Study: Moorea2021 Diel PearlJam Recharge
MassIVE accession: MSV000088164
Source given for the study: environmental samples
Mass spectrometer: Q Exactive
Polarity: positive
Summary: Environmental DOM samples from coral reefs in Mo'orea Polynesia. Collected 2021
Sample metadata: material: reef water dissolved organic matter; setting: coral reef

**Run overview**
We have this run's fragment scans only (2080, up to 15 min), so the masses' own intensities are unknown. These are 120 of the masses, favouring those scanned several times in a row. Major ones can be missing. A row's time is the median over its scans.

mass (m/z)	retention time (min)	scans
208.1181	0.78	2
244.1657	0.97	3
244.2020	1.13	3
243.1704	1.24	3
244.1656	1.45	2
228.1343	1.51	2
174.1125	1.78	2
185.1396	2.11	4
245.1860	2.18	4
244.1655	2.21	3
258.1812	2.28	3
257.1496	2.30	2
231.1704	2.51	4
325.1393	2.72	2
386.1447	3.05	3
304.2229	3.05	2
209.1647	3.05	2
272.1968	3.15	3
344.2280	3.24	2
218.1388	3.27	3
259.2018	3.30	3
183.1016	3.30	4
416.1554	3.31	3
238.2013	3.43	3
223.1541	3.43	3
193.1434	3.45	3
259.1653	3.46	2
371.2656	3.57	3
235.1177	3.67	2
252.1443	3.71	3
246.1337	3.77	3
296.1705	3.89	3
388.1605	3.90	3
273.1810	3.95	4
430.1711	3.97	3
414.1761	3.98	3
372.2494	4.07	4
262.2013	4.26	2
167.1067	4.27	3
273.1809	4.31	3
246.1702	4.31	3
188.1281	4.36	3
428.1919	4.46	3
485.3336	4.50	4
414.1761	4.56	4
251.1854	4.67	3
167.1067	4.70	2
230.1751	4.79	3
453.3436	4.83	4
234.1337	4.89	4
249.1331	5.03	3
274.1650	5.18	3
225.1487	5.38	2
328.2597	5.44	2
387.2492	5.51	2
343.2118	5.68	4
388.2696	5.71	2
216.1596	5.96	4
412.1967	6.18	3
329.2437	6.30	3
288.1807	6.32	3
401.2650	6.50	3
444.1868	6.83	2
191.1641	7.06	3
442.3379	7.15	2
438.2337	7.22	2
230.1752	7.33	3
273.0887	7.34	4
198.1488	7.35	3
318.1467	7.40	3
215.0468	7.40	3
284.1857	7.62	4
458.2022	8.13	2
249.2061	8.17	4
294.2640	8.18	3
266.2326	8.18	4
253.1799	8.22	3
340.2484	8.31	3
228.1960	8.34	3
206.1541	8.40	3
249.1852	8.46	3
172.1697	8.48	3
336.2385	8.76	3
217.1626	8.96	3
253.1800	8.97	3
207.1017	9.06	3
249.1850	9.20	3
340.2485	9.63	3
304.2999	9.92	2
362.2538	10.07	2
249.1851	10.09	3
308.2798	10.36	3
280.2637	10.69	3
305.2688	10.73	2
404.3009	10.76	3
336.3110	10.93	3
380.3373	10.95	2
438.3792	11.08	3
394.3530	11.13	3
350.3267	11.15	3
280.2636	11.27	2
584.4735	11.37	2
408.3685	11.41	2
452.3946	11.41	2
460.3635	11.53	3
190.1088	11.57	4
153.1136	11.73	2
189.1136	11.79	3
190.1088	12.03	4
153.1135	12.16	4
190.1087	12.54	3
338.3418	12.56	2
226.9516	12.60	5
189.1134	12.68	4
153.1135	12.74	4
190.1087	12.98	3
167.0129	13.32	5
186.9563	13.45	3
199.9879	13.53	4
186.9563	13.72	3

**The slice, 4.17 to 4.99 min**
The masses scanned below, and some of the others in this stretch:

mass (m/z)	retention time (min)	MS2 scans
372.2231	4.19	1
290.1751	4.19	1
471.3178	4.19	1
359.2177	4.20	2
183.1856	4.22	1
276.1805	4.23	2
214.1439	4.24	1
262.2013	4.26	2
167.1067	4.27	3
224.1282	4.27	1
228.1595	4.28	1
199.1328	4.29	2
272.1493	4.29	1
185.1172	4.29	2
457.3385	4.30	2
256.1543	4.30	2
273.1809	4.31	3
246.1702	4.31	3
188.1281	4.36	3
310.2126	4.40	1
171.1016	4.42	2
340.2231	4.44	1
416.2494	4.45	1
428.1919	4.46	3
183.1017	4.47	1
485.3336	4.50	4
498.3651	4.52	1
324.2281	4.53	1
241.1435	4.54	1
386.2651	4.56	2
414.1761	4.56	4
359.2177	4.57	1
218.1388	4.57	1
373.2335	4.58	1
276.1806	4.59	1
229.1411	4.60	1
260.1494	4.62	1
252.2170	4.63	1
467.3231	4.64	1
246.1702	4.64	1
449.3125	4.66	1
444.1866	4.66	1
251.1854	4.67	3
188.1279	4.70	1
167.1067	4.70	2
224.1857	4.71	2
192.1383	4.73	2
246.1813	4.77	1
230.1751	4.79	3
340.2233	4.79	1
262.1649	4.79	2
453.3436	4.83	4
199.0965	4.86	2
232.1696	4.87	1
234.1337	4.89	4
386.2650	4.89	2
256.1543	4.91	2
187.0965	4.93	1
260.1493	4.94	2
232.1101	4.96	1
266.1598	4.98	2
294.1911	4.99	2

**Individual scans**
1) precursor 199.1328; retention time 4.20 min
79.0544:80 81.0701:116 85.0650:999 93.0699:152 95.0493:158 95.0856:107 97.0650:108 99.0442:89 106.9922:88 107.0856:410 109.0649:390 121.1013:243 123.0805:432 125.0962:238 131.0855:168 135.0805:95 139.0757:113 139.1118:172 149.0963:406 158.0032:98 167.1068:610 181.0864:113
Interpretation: C11H19O3+; most likely C11H18O3 as [M+H]+. No structure assigned. Estimated probability 0.85.
Peak formulas, by exact mass:
m/z 79.0544 C6H7+ (C5H12O3 lost)
m/z 81.0701 C6H9+ (C5H10O3 lost)
m/z 85.0650 C5H9O+ (C6H10O2 lost)
m/z 93.0699 C7H9+ (C4H10O3 lost)
m/z 95.0493 C6H7O+ (C5H12O2 lost)
m/z 95.0856 C7H11+ (C4H8O3 lost)
m/z 97.0650 C6H9O+ (C5H10O2 lost)
m/z 99.0442 C5H7O2+ (C6H12O lost)
m/z 107.0856 C8H11+ (C3H8O3 lost)
m/z 109.0649 C7H9O+ (C4H10O2 lost)
m/z 121.1013 C9H13+ (C2H6O3 lost)
m/z 123.0805 C8H11O+ (C3H8O2 lost)
m/z 125.0962 C8H13O+ (C3H6O2 lost)
m/z 131.0855 C10H11+
m/z 135.0805 C9H11O+
m/z 139.0757 C8H11O2+ (C3H8O lost)
m/z 139.1118 C9H15O+ (C2H4O2 lost)
m/z 149.0963 C10H13O+
m/z 167.1068 C10H15O2+ (CH4O lost)

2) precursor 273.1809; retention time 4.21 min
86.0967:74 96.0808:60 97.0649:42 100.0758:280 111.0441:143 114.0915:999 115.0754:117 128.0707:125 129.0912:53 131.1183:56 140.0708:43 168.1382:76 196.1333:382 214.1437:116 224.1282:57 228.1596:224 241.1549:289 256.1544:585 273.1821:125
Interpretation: The ion is C13H25N2O4+. Estimated probability 1.00.
Peak formulas, by exact mass:
m/z 86.0967 C5H12N+ (C8H13NO4 lost)
m/z 96.0808 C6H10N+ (C7H15NO4 lost)
m/z 97.0649 C6H9O+ (C7H16N2O3 lost)
m/z 100.0758 C5H10NO+ (C8H15NO3 lost)
m/z 111.0441 C6H7O2+ (C7H18N2O2 lost)
m/z 114.0915 C6H12NO+ (C7H13NO3 lost)
m/z 115.0754 C6H11O2+ (C7H14N2O2 lost)
m/z 128.0707 C6H10NO2+ (C7H15NO2 lost)
m/z 129.0912 C7H13O2+ (C6H12N2O2 lost)
m/z 131.1183 C6H15N2O+ (C7H10O3 lost)
m/z 140.0708 C7H10NO2+ (C6H15NO2 lost)
m/z 168.1382 C10H18NO+ (C3H7NO3 lost)
m/z 196.1333 C11H18NO2+ (C2H7NO2 lost)
m/z 214.1437 C11H20NO3+ (C2H5NO lost)
m/z 224.1282 C12H18NO3+
m/z 228.1596 C12H22NO3+ (CH3NO lost)
m/z 241.1549 C12H21N2O3+ (CH4O lost)
m/z 256.1544 C13H22NO4+ (NH3 lost)
m/z 273.1821 precursor

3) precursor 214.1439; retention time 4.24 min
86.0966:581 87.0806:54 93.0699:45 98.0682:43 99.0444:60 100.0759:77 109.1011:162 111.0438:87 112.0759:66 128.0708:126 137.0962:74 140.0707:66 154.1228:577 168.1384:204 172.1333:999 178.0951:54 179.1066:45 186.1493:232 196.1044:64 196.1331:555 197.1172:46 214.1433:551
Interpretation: The ion is C11H20NO3+. Estimated probability 0.99.
Peak formulas, by exact mass:
m/z 86.0966 C5H12N+ (C6H8O3 lost)
m/z 87.0806 C5H11O+ (C6H9NO2 lost)
m/z 93.0699 C7H9+ (C4H11NO3 lost)
m/z 99.0444 C5H7O2+ (C6H13NO lost)
m/z 100.0759 C5H10NO+ (C6H10O2 lost)
m/z 109.1011 C8H13+ (C3H7NO3 lost)
m/z 111.0438 C6H7O2+ (C5H13NO lost)
m/z 112.0759 C6H10NO+ (C5H10O2 lost)
m/z 128.0708 C6H10NO2+ (C5H10O lost)
m/z 137.0962 C9H13O+ (C2H7NO2 lost)
m/z 140.0707 C7H10NO2+ (C4H10O lost)
m/z 154.1228 C9H16NO+ (C2H4O2 lost)
m/z 168.1384 C10H18NO+ (CH2O2 lost)
m/z 172.1333 C9H18NO2+ (C2H2O lost)
m/z 179.1066 C11H15O2+ (H2O + NH3 lost)
m/z 186.1493 C10H20NO2+ (CO lost)
m/z 196.1331 C11H18NO2+ (H2O lost)
m/z 197.1172 C11H17O3+ (NH3 lost)
m/z 214.1433 precursor

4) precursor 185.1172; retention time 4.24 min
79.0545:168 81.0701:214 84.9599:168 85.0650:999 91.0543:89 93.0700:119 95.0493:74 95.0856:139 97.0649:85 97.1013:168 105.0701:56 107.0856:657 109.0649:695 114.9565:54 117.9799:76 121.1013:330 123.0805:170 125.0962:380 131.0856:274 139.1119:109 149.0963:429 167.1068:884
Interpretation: The ion is C10H17O3+. Estimated probability 0.99.
Peak formulas, by exact mass:
m/z 79.0545 C6H7+ (C4H10O3 lost)
m/z 81.0701 C6H9+ (C4H8O3 lost)
m/z 85.0650 C5H9O+ (C5H8O2 lost)
m/z 91.0543 C7H7+
m/z 93.0700 C7H9+ (C3H8O3 lost)
m/z 95.0493 C6H7O+ (C4H10O2 lost)
m/z 95.0856 C7H11+ (C3H6O3 lost)
m/z 97.0649 C6H9O+ (C4H8O2 lost)
m/z 97.1013 C7H13+ (C3H4O3 lost)
m/z 105.0701 C8H9+
m/z 107.0856 C8H11+ (C2H6O3 lost)
m/z 109.0649 C7H9O+ (C3H8O2 lost)
m/z 121.1013 C9H13+ (CH2O2 + H2O lost)
m/z 123.0805 C8H11O+ (C2H6O2 lost)
m/z 125.0962 C8H13O+ (C2H4O2 lost)
m/z 131.0856 C10H11+ (3 H2O lost)
m/z 139.1119 C9H15O+ (CH2O2 lost)
m/z 149.0963 C10H13O+ (2 H2O lost)
m/z 167.1068 C10H15O2+ (H2O lost)

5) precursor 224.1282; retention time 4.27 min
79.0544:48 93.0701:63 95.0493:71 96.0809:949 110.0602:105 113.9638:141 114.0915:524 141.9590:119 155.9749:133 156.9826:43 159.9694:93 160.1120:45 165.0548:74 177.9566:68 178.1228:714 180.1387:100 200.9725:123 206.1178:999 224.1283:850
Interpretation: The ion is C12H18NO3+. Estimated probability 1.00.
Peak formulas, by exact mass:
m/z 79.0544 C6H7+ (C6H11NO3 lost)
m/z 93.0701 C7H9+ (C5H9NO3 lost)
m/z 95.0493 C6H7O+ (C6H11NO2 lost)
m/z 96.0809 C6H10N+ (C6H8O3 lost)
m/z 110.0602 C6H8NO+ (C6H10O2 lost)
m/z 114.0915 C6H12NO+ (C6H6O2 lost)
m/z 160.1120 C11H14N+ (CH2O2 + H2O lost)
m/z 165.0548 C9H9O3+ (C3H9N lost)
m/z 178.1228 C11H16NO+ (CH2O2 lost)
m/z 180.1387 C11H18NO+ (CO2 lost)
m/z 206.1178 C12H16NO2+ (H2O lost)
m/z 224.1283 precursor

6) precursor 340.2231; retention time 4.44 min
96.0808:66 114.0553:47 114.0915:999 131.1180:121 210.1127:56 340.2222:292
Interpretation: C17H30N3O4+; most likely C17H29N3O4 as [M+H]+. No structure assigned. Estimated probability 0.85.
Peak formulas, by exact mass:
m/z 96.0808 C6H10N+
m/z 114.0553 C5H8NO2+
m/z 114.0915 C6H12NO+
m/z 131.1180 C6H15N2O+
m/z 210.1127 C11H16NO3+ (C6H14N2O lost)
m/z 340.2222 precursor

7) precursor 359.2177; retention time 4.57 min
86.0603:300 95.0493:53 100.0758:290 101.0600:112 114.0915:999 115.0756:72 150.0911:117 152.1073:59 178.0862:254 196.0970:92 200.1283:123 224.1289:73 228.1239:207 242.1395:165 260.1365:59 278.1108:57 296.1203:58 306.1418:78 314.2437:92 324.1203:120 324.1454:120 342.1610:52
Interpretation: C17H31N2O6+; most likely C17H30N2O6 as [M+H]+. No structure assigned. Estimated probability 0.94.
Peak formulas, by exact mass:
m/z 86.0603 C4H8NO+
m/z 95.0493 C6H7O+
m/z 100.0758 C5H10NO+
m/z 101.0600 C5H9O2+
m/z 114.0915 C6H12NO+
m/z 115.0756 C6H11O2+
m/z 150.0911 C9H12NO+
m/z 152.1073 C9H14NO+
m/z 178.0862 C10H12NO2+
m/z 196.0970 C10H14NO3+ (C7H17NO3 lost)
m/z 200.1283 C10H18NO3+ (C7H13NO3 lost)
m/z 224.1289 C12H18NO3+ (C5H13NO3 lost)
m/z 228.1239 C11H18NO4+ (C6H13NO2 lost)
m/z 242.1395 C12H20NO4+ (C5H11NO2 lost)

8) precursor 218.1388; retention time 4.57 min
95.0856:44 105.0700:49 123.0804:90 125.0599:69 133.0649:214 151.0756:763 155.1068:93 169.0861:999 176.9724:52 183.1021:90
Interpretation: The ion is C10H20NO4+. Estimated probability 1.00.
Peak formulas, by exact mass:
m/z 95.0856 C7H11+ (C3H9NO4 lost)
m/z 105.0700 C8H9+
m/z 123.0804 C8H11O+
m/z 125.0599 C7H9O2+
m/z 133.0649 C9H9O+
m/z 151.0756 C9H11O2+
m/z 155.1068 C9H15O2+ (CH5NO2 lost)
m/z 169.0861 C9H13O3+
m/z 183.1021 C10H15O3+ (H2O + NH3 lost)

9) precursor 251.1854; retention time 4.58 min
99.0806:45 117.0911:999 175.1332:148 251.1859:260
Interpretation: C12H27O5+; most likely C12H26O5 as [M+H]+. No structure assigned. Estimated probability 0.98.
Possible structures for C12H26O5 [M+H]+ (probability):
CC(O)COCC(C)OC(C)COCC(C)O: 0.29
Tetrapropylene glycol, CC(O)COC(C)COC(C)COC(C)CO: 0.18
CC(O)COC(C)COCC(C)OCC(C)O: 0.17
1-[2-[2-(2-hydroxypropoxy)propoxy]propoxy]propan-2-ol, CC(O)COCC(C)OCC(C)OCC(C)O: 0.09
3-[3-[3-(3-hydroxypropoxy)propoxy]propoxy]propan-1-ol, OCCCOCCCOCCCOCCCO: 0.09
none of these: 0.18
Peak formulas, by exact mass:
m/z 99.0806 C6H11O+
m/z 117.0911 C6H13O2+ (C6H14O3 lost)
m/z 175.1332 C9H19O3+ (C3H8O2 lost)
m/z 251.1859 precursor

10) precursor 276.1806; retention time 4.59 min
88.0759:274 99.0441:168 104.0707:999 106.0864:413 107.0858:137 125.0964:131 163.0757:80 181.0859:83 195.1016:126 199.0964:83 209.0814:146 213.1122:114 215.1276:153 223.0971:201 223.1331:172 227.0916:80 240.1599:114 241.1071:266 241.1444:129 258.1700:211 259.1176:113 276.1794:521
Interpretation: Best ion formula, uncertain: C13H26NO5+. Estimated probability 0.86.
Peak formulas, by exact mass:
m/z 99.0441 C5H7O2+ (C8H19NO3 lost)
m/z 107.0858 C8H11+
m/z 125.0964 C8H13O+ (C5H13NO4 lost)
m/z 163.0757 C10H11O2+
m/z 181.0859 C10H13O3+
m/z 195.1016 C11H15O3+
m/z 199.0964 C10H15O4+
m/z 213.1122 C11H17O4+
m/z 215.1276 C11H19O4+ (C2H7NO lost)
m/z 223.1331 C13H19O3+ (2 H2O + NH3 lost)
m/z 240.1599 C13H22NO3+ (2 H2O lost)
m/z 241.1444 C13H21O4+ (H2O + NH3 lost)
m/z 258.1700 C13H24NO4+ (H2O lost)
m/z 276.1794 precursor

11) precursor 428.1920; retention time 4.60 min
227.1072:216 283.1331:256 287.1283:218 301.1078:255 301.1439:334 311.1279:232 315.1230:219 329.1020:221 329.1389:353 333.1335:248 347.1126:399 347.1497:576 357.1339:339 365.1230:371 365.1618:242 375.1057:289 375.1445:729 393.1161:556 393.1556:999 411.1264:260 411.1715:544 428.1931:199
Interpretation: C20H30NO9+; most likely C20H26O9 as [M+NH4]+. No structure assigned. Estimated probability 0.97.
Peak formulas, by exact mass:
m/z 227.1072 C15H15O2+
m/z 283.1331 C18H19O3+
m/z 287.1283 C17H19O4+
m/z 301.1078 C17H17O5+
m/z 301.1439 C18H21O4+
m/z 311.1279 C19H19O4+
m/z 315.1230 C18H19O5+
m/z 329.1020 C18H17O6+
m/z 329.1389 C19H21O5+
m/z 333.1335 C18H21O6+
m/z 347.1126 C18H19O7+
m/z 347.1497 C19H23O6+
m/z 357.1339 C20H21O6+
m/z 365.1230 C18H21O8+
m/z 375.1445 C20H23O7+ (2 H2O + NH3 lost)
m/z 393.1556 C20H25O8+ (H2O + NH3 lost)
m/z 428.1931 precursor

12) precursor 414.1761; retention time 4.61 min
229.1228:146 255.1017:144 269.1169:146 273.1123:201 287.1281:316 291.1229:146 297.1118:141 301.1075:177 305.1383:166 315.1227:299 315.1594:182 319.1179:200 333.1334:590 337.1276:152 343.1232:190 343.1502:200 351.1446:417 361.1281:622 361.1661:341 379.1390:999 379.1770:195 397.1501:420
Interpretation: C19H28NO9+; most likely C19H24O9 as [M+NH4]+. No structure assigned. Estimated probability 0.98.
Peak formulas, by exact mass:
m/z 229.1228 C15H17O2+ (C4H11NO7 lost)
m/z 255.1017 C16H15O3+
m/z 269.1169 C17H17O3+
m/z 273.1123 C16H17O4+
m/z 287.1281 C17H19O4+
m/z 291.1229 C16H19O5+ (C3H9NO4 lost)
m/z 297.1118 C18H17O4+
m/z 301.1075 C17H17O5+
m/z 305.1383 C17H21O5+ (C2H7NO4 lost)
m/z 315.1227 C18H19O5+
m/z 319.1179 C17H19O6+
m/z 333.1334 C18H21O6+
m/z 337.1276 C17H21O7+ (C2H7NO2 lost)
m/z 351.1446 C18H23O7+ (CH5NO2 lost)
m/z 361.1281 C19H21O7+ (2 H2O + NH3 lost)
m/z 379.1390 C19H23O8+ (H2O + NH3 lost)
m/z 397.1501 C19H25O9+ (NH3 lost)

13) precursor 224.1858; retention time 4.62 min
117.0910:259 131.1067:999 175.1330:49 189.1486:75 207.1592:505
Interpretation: C10H26NO4+; most likely C10H22O4 as [M+NH4]+. No structure assigned. Estimated probability 0.99.
Possible structures for C10H22O4 [M+NH4]+ (probability):
COCC(C)OCC(C)OCC(C)O: 0.08
3-[3-(3-methoxypropoxy)propoxy]propan-1-ol, COCCCOCCCOCCCO: 0.07
1-[1-(2-methoxypropoxy)propan-2-yloxy]propan-2-ol, COC(C)COCC(C)OCC(C)O: 0.07
1-[2-(2-methoxypropoxy)propoxy]propan-2-ol, COC(C)COC(C)COCC(C)O: 0.03
none of these: 0.75
Peak formulas, by exact mass:
m/z 117.0910 C6H13O2+
m/z 131.1067 C7H15O2+
m/z 175.1330 C9H19O3+
m/z 189.1486 C10H21O3+ (H2O + NH3 lost)
m/z 207.1592 C10H23O4+ (NH3 lost)

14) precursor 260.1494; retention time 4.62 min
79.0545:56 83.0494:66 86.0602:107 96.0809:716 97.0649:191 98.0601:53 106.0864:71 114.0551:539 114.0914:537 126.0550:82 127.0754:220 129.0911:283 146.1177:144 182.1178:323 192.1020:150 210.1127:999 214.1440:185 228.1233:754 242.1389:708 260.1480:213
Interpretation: C12H22NO5+; most likely C12H21NO5 as [M+H]+. No structure assigned. Estimated probability 0.98.
Peak formulas, by exact mass:
m/z 79.0545 C6H7+ (C6H15NO5 lost)
m/z 83.0494 C5H7O+ (C7H15NO4 lost)
m/z 86.0602 C4H8NO+ (C8H14O4 lost)
m/z 96.0809 C6H10N+ (C6H12O5 lost)
m/z 97.0649 C6H9O+ (C6H13NO4 lost)
m/z 98.0601 C5H8NO+ (C7H14O4 lost)
m/z 106.0864 C4H12NO2+ (C8H10O3 lost)
m/z 114.0551 C5H8NO2+ (C7H14O3 lost)
m/z 114.0914 C6H12NO+ (C6H10O4 lost)
m/z 126.0550 C6H8NO2+ (C6H14O3 lost)
m/z 127.0754 C7H11O2+ (C5H11NO3 lost)
m/z 129.0911 C7H13O2+ (C5H9NO3 lost)
m/z 146.1177 C7H16NO2+ (C5H6O3 lost)
m/z 182.1178 C10H16NO2+ (C2H6O3 lost)
m/z 192.1020 C11H14NO2+
m/z 210.1127 C11H16NO3+
m/z 214.1440 C11H20NO3+ (CH2O2 lost)
m/z 228.1233 C11H18NO4+ (CH4O lost)
m/z 242.1389 C12H20NO4+ (H2O lost)
m/z 260.1480 precursor

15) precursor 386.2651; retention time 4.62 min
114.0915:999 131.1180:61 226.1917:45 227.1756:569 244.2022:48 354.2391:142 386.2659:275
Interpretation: C19H36N3O5+; most likely C19H35N3O5 as [M+H]+. No structure assigned. Estimated probability 0.99.
Peak formulas, by exact mass:
m/z 114.0915 C6H12NO+
m/z 131.1180 C6H15N2O+
m/z 226.1917 C12H24N3O+ (C7H12O4 lost)
m/z 227.1756 C12H23N2O2+ (C7H13NO3 lost)
m/z 244.2022 C12H26N3O2+ (C7H10O3 lost)
m/z 354.2391 C18H32N3O4+ (CH4O lost)
m/z 386.2659 precursor

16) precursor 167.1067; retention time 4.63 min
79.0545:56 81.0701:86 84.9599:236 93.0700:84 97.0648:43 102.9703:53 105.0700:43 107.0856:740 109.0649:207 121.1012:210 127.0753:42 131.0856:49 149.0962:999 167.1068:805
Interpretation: The ion is C10H15O2+. Estimated probability 1.00.
Peak formulas, by exact mass:
m/z 79.0545 C6H7+ (C4H8O2 lost)
m/z 81.0701 C6H9+ (C4H6O2 lost)
m/z 93.0700 C7H9+ (C3H6O2 lost)
m/z 97.0648 C6H9O+ (C4H6O lost)
m/z 105.0700 C8H9+ (C2H6O2 lost)
m/z 107.0856 C8H11+ (C2H4O2 lost)
m/z 109.0649 C7H9O+ (C3H6O lost)
m/z 121.1012 C9H13+ (CH2O2 lost)
m/z 127.0753 C7H11O2+ (C3H4 lost)
m/z 131.0856 C10H11+ (2 H2O lost)
m/z 149.0962 C10H13O+ (H2O lost)
m/z 167.1068 precursor

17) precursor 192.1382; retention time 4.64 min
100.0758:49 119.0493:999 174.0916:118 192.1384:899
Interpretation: The ion is C12H18NO+. Estimated probability 1.00.
Peak formulas, by exact mass:
m/z 100.0758 C5H10NO+ (C7H8 lost)
m/z 119.0493 C8H7O+ (C4H11N lost)
m/z 192.1384 precursor

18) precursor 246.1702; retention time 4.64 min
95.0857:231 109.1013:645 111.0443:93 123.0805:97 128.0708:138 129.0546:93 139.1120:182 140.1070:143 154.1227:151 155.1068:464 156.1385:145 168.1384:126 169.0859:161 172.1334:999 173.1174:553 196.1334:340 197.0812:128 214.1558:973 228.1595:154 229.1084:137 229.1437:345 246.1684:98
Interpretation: The ion is C12H24NO4+. Estimated probability 1.00.
Peak formulas, by exact mass:
m/z 95.0857 C7H11+ (C5H13NO4 lost)
m/z 109.1013 C8H13+ (C4H11NO4 lost)
m/z 111.0443 C6H7O2+
m/z 123.0805 C8H11O+
m/z 129.0546 C6H9O3+ (C6H15NO lost)
m/z 139.1120 C9H15O+ (C3H9NO3 lost)
m/z 154.1227 C9H16NO+ (C3H8O3 lost)
m/z 155.1068 C9H15O2+ (C3H9NO2 lost)
m/z 156.1385 C9H18NO+ (C3H6O3 lost)
m/z 168.1384 C10H18NO+ (C2H6O3 lost)
m/z 169.0859 C9H13O3+
m/z 172.1334 C9H18NO2+ (C3H6O2 lost)
m/z 173.1174 C9H17O3+ (C3H7NO lost)
m/z 196.1334 C11H18NO2+
m/z 228.1595 C12H22NO3+ (H2O lost)
m/z 229.1437 C12H21O4+ (NH3 lost)
m/z 246.1684 precursor

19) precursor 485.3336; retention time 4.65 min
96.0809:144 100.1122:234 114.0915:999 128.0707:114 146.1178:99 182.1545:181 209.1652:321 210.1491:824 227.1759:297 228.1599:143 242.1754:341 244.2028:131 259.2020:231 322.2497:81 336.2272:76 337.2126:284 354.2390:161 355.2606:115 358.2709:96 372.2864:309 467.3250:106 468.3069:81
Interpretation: C24H45N4O6+; most likely C24H44N4O6 as [M+H]+. No structure assigned. Estimated probability 0.95.
Peak formulas, by exact mass:
m/z 96.0809 C6H10N+
m/z 100.1122 C6H14N+
m/z 114.0915 C6H12NO+
m/z 128.0707 C6H10NO2+
m/z 146.1178 C7H16NO2+
m/z 182.1545 C11H20NO+
m/z 209.1652 C12H21N2O+
m/z 210.1491 C12H20NO2+
m/z 227.1759 C12H23N2O2+
m/z 228.1599 C12H22NO3+
m/z 242.1754 C13H24NO3+
m/z 244.2028 C12H26N3O2+
m/z 259.2020 C13H27N2O3+
m/z 322.2497 C18H32N3O2+ (C6H13NO4 lost)
m/z 337.2126 C18H29N2O4+ (C6H16N2O2 lost)
m/z 354.2390 C18H32N3O4+ (C6H13NO2 lost)
m/z 355.2606 C19H35N2O4+ (C5H10N2O2 lost)
m/z 358.2709 C18H36N3O4+ (C6H9NO2 lost)
m/z 372.2864 C19H38N3O4+ (C5H7NO2 lost)
m/z 468.3069 C24H42N3O6+ (NH3 lost)

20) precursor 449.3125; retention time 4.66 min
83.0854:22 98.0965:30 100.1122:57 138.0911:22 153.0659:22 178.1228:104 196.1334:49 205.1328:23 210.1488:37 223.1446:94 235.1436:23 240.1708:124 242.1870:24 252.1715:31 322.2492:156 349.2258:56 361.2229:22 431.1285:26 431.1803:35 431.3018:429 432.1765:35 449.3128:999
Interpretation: The ion is C24H41N4O4+. Estimated probability 0.99.
Peak formulas, by exact mass:
m/z 83.0854 C6H11+
m/z 98.0965 C6H12N+
m/z 100.1122 C6H14N+
m/z 138.0911 C8H12NO+
m/z 153.0659 C7H9N2O2+
m/z 178.1228 C11H16NO+
m/z 196.1334 C11H18NO2+
m/z 205.1328 C12H17N2O+
m/z 210.1488 C12H20NO2+
m/z 223.1446 C12H19N2O2+
m/z 235.1436 C13H19N2O2+
m/z 240.1708 C12H22N3O2+
m/z 242.1870 C12H24N3O2+
m/z 252.1715 C13H22N3O2+ (C11H19NO2 lost)
m/z 322.2492 C18H32N3O2+ (C6H9NO2 lost)
m/z 349.2258 C20H31NO4+•
m/z 361.2229 C19H29N4O3+ (C5H12O lost)
m/z 431.3018 C24H39N4O3+ (H2O lost)
m/z 449.3128 precursor

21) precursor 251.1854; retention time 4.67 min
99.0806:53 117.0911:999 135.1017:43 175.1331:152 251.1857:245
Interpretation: C12H27O5+; most likely C12H26O5 as [M+H]+. No structure assigned. Estimated probability 1.00.
Possible structures for C12H26O5 [M+H]+ (probability):
CC(O)COCC(C)OC(C)COCC(C)O: 0.29
Tetrapropylene glycol, CC(O)COC(C)COC(C)COC(C)CO: 0.18
CC(O)COC(C)COCC(C)OCC(C)O: 0.17
1-[2-[2-(2-hydroxypropoxy)propoxy]propoxy]propan-2-ol, CC(O)COCC(C)OCC(C)OCC(C)O: 0.09
3-[3-[3-(3-hydroxypropoxy)propoxy]propoxy]propan-1-ol, OCCCOCCCOCCCOCCCO: 0.09
none of these: 0.18
Peak formulas, by exact mass:
m/z 99.0806 C6H11O+
m/z 117.0911 C6H13O2+ (C6H14O3 lost)
m/z 135.1017 C6H15O3+ (C6H12O2 lost)
m/z 175.1331 C9H19O3+ (C3H8O2 lost)
m/z 251.1857 precursor

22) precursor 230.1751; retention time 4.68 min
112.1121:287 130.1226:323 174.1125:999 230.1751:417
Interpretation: The ion is C12H24NO3+. Estimated probability 1.00.
Peak formulas, by exact mass:
m/z 112.1121 C7H14N+ (C5H10O3 lost)
m/z 130.1226 C7H16NO+ (C5H8O2 lost)
m/z 174.1125 C8H16NO3+ (C4H8 lost)
m/z 230.1751 precursor

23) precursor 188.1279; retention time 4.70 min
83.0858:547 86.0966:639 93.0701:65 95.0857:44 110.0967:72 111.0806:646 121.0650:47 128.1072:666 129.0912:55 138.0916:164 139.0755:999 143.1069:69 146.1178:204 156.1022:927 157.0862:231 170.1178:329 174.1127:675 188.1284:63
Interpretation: C9H18NO3+; most likely C9H17NO3 as [M+H]+. No structure assigned. Estimated probability 0.92.
Possible structures for C9H17NO3 [M+H]+ (probability):
methyl 8-amino-8-oxooctanoate, COC(=O)CCCCCCC(N)=O: 0.35
9-amino-9-oxononanoic acid, NC(=O)CCCCCCCC(=O)O: 0.04
none of these: 0.61
Peak formulas, by exact mass:
m/z 83.0858 C6H11+ (C3H7NO3 lost)
m/z 86.0966 C5H12N+ (C4H6O3 lost)
m/z 93.0701 C7H9+
m/z 95.0857 C7H11+ (C2H7NO3 lost)
m/z 110.0967 C7H12N+ (C2H6O3 lost)
m/z 111.0806 C7H11O+ (C2H7NO2 lost)
m/z 121.0650 C8H9O+
m/z 128.1072 C7H14NO+ (C2H4O2 lost)
m/z 129.0912 C7H13O2+ (C2H5NO lost)
m/z 138.0916 C8H12NO+
m/z 139.0755 C8H11O2+
m/z 143.1069 C8H15O2+ (CH3NO lost)
m/z 146.1178 C7H16NO2+ (C2H2O lost)
m/z 156.1022 C8H14NO2+ (CH4O lost)
m/z 157.0862 C8H13O3+ (CH5N lost)
m/z 170.1178 C9H16NO2+ (H2O lost)
m/z 174.1127 C8H16NO3+ (CH2 lost)
m/z 188.1284 precursor

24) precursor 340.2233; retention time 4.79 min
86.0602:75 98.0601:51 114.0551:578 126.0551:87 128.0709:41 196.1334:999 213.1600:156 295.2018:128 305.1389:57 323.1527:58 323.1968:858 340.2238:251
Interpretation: Best ion formula, uncertain: C17H30N3O4+. Estimated probability 0.85.
Peak formulas, by exact mass:
m/z 86.0602 C4H8NO+
m/z 98.0601 C5H8NO+
m/z 114.0551 C5H8NO2+
m/z 126.0551 C6H8NO2+
m/z 128.0709 C6H10NO2+
m/z 196.1334 C11H18NO2+ (C6H12N2O2 lost)
m/z 213.1600 C11H21N2O2+ (C6H9NO2 lost)
m/z 295.2018 C16H27N2O3+ (CH3NO lost)
m/z 323.1968 C17H27N2O4+ (NH3 lost)
m/z 340.2238 precursor

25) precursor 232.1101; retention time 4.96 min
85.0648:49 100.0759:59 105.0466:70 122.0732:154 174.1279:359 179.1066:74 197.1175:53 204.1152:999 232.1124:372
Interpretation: The ion is C11H19ClNO2+. Estimated probability 0.91.
Peak formulas, by exact mass:
m/z 85.0648 C5H9O+ (C6H10ClNO lost)
m/z 100.0759 C5H10NO+ (C6H9ClO lost)
m/z 105.0466 C5H10Cl+ (C6H9NO2 lost)
m/z 122.0732 C5H13ClN+ (C6H6O2 lost)
m/z 204.1152 C10H19ClNO+ (CO lost)
m/z 232.1124 precursor

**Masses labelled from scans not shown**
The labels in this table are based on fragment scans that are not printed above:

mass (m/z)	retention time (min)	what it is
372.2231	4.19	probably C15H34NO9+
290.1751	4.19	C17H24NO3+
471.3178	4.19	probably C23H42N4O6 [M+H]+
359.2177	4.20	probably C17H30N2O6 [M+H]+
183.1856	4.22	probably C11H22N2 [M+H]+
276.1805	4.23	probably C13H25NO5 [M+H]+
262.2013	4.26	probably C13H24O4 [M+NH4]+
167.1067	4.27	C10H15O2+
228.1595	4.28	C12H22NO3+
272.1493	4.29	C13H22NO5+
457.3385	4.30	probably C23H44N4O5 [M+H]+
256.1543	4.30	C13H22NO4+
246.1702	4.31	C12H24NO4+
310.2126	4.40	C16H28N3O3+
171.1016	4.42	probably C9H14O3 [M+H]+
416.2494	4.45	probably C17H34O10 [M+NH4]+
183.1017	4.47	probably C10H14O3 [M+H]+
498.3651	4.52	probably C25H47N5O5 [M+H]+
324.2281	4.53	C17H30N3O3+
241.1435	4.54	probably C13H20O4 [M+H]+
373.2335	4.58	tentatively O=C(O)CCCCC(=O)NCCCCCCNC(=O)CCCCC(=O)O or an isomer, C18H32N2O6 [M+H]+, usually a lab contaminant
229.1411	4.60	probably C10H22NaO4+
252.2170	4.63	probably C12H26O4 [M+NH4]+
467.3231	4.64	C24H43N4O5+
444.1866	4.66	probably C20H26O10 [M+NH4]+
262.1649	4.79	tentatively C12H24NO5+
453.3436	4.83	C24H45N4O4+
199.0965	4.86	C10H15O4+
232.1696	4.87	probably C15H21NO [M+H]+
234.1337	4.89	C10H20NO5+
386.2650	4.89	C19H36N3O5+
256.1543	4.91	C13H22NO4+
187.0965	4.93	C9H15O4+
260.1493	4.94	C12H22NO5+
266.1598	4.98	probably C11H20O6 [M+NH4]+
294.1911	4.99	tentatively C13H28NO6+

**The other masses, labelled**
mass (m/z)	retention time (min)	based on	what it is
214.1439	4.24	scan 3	C11H20NO3+
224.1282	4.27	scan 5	C12H18NO3+
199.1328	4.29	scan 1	probably C11H18O3 [M+H]+
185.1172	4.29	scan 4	C10H17O3+
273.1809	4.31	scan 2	C13H25N2O4+
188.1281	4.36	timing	probably [M+NH4]+ of the molecule that gives 171.1016 (C9H14O3)
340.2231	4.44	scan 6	probably C17H29N3O4 [M+H]+
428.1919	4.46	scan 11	probably C20H26O9 [M+NH4]+
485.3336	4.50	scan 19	probably C24H44N4O6 [M+H]+
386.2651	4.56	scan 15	probably C19H35N3O5 [M+H]+
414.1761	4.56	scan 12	probably C19H24O9 [M+NH4]+
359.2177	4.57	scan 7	probably C17H30N2O6 [M+H]+
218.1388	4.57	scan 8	C10H20NO4+
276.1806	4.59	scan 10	tentatively C13H26NO5+
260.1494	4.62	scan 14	probably C12H21NO5 [M+H]+
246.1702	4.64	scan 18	C12H24NO4+
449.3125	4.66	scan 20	C24H41N4O4+
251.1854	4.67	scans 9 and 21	probably C12H26O5 [M+H]+
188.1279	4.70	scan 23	probably C9H17NO3 [M+H]+
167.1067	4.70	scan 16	C10H15O2+
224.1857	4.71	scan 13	probably C10H22O4 [M+NH4]+
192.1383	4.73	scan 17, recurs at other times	C12H18NO+ (perhaps background, or a peak's tail)
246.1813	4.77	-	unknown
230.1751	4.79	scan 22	C12H24NO3+
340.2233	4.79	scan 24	tentatively C17H30N3O4+
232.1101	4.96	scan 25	C11H19ClNO2+

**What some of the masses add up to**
- At 4.42 min, 2 masses probably come from one molecule, C9H14O3: 171.1016 [M+H]+ and 188.1281 [M+NH4]+.